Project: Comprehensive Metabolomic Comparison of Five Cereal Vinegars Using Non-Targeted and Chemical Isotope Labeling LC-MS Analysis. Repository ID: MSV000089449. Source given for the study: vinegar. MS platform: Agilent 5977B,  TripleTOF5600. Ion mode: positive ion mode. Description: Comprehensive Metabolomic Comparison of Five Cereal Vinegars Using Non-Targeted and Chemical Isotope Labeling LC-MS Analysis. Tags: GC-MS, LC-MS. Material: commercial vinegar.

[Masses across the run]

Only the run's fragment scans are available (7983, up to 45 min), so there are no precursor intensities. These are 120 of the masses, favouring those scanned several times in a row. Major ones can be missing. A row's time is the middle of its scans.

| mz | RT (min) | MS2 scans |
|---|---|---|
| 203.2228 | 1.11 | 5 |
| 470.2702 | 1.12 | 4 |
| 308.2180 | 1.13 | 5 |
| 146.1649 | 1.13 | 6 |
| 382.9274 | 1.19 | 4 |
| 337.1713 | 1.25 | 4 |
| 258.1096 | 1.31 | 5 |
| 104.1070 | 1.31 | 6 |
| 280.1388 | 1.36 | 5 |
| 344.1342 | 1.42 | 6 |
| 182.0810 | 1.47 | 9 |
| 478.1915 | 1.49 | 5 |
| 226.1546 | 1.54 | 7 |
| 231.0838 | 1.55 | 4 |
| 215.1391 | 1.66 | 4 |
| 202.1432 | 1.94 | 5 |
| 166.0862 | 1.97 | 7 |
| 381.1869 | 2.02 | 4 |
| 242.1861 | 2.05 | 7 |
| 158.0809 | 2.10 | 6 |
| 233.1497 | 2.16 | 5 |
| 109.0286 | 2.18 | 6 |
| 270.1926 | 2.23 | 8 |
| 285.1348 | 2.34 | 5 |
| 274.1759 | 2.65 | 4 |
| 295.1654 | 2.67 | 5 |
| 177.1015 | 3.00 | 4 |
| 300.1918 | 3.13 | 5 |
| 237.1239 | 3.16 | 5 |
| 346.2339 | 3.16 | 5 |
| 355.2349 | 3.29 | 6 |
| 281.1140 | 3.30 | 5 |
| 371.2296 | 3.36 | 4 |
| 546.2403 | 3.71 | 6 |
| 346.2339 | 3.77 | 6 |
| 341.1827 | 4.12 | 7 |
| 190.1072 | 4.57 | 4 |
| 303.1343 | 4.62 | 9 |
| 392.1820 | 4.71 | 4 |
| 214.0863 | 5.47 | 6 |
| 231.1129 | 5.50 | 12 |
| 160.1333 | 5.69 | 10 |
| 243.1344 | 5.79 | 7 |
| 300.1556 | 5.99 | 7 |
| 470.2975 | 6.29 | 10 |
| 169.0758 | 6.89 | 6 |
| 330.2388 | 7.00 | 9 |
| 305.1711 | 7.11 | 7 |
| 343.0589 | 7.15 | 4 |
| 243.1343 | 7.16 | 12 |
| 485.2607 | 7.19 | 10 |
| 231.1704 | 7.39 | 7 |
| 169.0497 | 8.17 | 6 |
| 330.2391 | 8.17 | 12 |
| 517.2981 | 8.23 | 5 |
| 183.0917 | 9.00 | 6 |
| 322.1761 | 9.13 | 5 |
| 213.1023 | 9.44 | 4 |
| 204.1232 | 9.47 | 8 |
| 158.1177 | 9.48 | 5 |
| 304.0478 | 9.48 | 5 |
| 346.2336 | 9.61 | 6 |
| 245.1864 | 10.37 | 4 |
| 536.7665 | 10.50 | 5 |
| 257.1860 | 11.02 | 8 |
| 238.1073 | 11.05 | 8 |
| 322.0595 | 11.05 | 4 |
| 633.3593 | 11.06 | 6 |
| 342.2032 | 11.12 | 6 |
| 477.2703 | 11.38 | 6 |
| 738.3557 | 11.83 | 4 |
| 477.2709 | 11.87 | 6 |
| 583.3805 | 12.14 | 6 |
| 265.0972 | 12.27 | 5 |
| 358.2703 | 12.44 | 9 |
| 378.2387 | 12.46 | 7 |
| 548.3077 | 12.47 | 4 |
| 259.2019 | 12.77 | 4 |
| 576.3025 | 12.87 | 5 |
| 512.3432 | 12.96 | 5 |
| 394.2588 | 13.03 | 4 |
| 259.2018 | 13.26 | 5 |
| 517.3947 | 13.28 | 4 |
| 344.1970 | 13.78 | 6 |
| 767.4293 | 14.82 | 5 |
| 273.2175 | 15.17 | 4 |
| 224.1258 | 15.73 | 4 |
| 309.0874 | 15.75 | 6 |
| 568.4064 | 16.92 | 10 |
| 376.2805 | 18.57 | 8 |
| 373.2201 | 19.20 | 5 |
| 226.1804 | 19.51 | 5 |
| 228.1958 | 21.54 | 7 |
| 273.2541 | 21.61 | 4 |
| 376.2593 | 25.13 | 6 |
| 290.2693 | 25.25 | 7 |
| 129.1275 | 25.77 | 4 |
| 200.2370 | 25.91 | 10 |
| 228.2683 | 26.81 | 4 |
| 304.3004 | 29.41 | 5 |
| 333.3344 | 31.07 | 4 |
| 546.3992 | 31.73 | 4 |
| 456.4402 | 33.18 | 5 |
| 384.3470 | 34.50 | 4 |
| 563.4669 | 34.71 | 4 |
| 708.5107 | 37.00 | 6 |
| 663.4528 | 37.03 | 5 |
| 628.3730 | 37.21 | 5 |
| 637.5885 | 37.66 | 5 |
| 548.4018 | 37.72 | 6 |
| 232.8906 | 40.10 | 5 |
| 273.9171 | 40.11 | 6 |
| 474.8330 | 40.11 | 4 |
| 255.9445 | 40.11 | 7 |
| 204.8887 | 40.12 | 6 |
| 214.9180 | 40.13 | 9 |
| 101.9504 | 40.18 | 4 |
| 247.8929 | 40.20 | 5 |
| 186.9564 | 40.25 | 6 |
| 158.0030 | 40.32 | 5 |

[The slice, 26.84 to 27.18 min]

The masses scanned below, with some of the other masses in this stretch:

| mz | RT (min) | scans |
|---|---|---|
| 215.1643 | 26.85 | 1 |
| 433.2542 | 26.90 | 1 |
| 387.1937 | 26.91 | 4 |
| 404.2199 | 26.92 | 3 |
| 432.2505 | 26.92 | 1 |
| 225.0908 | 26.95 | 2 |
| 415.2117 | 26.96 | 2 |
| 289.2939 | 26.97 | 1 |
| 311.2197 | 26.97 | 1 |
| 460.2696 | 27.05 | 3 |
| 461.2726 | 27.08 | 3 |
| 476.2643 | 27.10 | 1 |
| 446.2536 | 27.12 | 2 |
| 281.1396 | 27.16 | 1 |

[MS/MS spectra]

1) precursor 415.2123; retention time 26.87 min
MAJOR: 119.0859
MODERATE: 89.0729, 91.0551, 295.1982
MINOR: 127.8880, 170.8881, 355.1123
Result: Tentatively Schizandrin, COc1cc2c(c(OC)c1OC)-c1c(cc(OC)c(OC)c1OC)CC(C)(O)C(C)C2 (C24H32O7, [M+H-H2O]+). (p = 0.52).
Candidates for C24H32O7 [M+H-H2O]+, with the chance of each: Schizandrin, COc1cc2c(c(OC)c1OC)-c1c(cc(OC)c(OC)c1OC)CC(C)(O)C(C)C2, p=0.52; something else, p=0.48
Peaks: 91.0551 C7H7+; 119.0859 C9H11+

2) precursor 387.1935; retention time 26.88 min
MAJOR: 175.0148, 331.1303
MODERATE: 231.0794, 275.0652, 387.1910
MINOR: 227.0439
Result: Best ion formula, uncertain: C21H27N2O5+. (p = 0.75).
Peaks: 227.0439 C12H7N2O3+; 275.0652 C13H11N2O5+; 331.1303 C17H19N2O5+ (C4H8 lost); 387.1910 precursor

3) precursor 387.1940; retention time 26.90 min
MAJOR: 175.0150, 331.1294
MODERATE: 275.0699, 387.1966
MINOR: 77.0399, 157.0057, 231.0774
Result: Best ion formula, uncertain: C21H27N2O5+. (p = 0.75).
Peaks: 231.0774 C12H11N2O3+; 331.1294 C17H19N2O5+ (C4H8 lost); 387.1966 precursor

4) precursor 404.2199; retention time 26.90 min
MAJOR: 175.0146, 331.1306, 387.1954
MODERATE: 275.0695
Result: Likely metal adduct ion. (p = 0.57)

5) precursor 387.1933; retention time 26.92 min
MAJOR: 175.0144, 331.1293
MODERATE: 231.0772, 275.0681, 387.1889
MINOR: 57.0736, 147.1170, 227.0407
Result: Best ion formula, uncertain: C21H27N2O5+. (p = 0.75).
Peaks: 147.1170 C11H15+; 231.0772 C12H11N2O3+; 275.0681 C13H11N2O5+; 331.1293 C17H19N2O5+ (C4H8 lost); 387.1889 precursor

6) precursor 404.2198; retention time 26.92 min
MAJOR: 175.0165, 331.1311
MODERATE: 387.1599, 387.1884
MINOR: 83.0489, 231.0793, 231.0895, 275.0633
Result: Likely metal adduct ion. (p = 0.57)

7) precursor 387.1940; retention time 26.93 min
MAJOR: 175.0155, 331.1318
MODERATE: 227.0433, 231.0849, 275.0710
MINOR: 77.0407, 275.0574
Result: Best ion formula, uncertain: C21H27N2O5+. A better scan would help confirm this. (p = 0.74).
Peaks: 331.1318 C17H19N2O5+ (C4H8 lost)

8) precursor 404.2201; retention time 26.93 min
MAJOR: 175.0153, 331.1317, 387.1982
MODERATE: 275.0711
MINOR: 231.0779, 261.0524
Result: Likely metal adduct ion. (p = 0.57)

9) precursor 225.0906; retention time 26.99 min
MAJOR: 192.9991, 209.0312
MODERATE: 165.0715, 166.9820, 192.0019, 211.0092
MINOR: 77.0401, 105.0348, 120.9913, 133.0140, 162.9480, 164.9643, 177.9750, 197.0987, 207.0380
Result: Best ion formula, uncertain: C15H13O2+. The call may need more than this one scan. Much of the strong signal is not assigned to this ion.

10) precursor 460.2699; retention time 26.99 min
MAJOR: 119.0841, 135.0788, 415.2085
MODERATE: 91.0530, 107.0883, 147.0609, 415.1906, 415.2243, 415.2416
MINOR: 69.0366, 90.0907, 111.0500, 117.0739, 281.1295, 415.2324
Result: Best ion formula, uncertain: C26H38NO6+. A better scan would help confirm this.

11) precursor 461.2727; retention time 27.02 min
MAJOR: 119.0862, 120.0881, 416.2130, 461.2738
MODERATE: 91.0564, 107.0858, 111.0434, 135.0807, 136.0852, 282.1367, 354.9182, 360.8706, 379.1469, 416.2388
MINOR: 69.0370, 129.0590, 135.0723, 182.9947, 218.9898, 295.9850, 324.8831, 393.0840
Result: Fragments with one fitting formula: 119.0862 C9H11+, 107.0858 C8H11+. Formula: undetermined. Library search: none.

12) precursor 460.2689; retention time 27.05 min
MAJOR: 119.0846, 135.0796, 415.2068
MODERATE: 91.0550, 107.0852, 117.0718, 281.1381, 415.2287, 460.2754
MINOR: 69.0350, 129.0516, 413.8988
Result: Best ion formula, uncertain: C26H38NO6+. A better scan would help confirm this. (p = 0.80).
Peaks: 91.0550 C7H7+; 107.0852 C8H11+; 119.0846 C9H11+; 135.0796 C9H11O+; 281.1381 C15H21O5+; 460.2754 precursor

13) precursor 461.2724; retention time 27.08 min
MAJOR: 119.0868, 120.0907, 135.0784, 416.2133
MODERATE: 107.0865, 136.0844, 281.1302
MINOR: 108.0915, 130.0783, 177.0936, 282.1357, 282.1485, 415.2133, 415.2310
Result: Losses from the precursor: C2H7N to 416.2133. Fragments with one fitting formula: 119.0868 C9H11+, 107.0865 C8H11+. Formula: undetermined. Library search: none.

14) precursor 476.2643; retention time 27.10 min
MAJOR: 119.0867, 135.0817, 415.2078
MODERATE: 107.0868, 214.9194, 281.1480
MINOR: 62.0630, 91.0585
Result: Fragments with one fitting formula: 135.0817 C9H11O+, 119.0867 C9H11+, 107.0868 C8H11+. Formula: undetermined. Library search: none.

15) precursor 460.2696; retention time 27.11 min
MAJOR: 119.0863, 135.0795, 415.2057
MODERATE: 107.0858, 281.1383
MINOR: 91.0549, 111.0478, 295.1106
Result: Best ion formula, uncertain: C26H38NO6+. A better scan would help confirm this. (p = 0.80).
Peaks: 91.0549 C7H7+; 107.0858 C8H11+; 119.0863 C9H11+; 281.1383 C15H21O5+

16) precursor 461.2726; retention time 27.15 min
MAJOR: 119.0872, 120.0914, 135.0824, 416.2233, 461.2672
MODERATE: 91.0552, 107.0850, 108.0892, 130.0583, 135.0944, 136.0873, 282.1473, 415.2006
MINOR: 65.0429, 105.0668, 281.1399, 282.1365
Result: Best ion formula, uncertain: C22H38N4NaO5+. The call may need more than this one scan. Much of the strong signal is not assigned to this ion.

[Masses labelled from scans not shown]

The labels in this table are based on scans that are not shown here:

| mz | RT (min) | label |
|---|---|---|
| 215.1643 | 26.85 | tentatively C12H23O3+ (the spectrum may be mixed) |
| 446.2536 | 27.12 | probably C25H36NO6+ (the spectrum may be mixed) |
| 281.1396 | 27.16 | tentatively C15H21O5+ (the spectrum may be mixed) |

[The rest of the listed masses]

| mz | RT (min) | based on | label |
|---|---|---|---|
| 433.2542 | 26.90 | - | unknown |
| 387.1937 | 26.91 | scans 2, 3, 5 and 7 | tentatively C21H27N2O5+ |
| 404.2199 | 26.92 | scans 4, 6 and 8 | probably a metal adduct ion |
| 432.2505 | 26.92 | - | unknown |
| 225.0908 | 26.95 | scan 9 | tentatively C15H13O2+ (the spectrum may be mixed) |
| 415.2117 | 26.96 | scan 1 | tentatively Schizandrin, C24H32O7 [M+H-H2O]+ |
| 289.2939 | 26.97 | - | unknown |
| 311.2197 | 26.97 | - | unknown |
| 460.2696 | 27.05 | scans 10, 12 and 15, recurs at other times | tentatively C26H38NO6+ (perhaps background, or a peak's tail) |
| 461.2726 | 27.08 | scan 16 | tentatively C22H38N4NaO5+ (the spectrum may be mixed) |
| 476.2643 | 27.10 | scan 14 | unknown |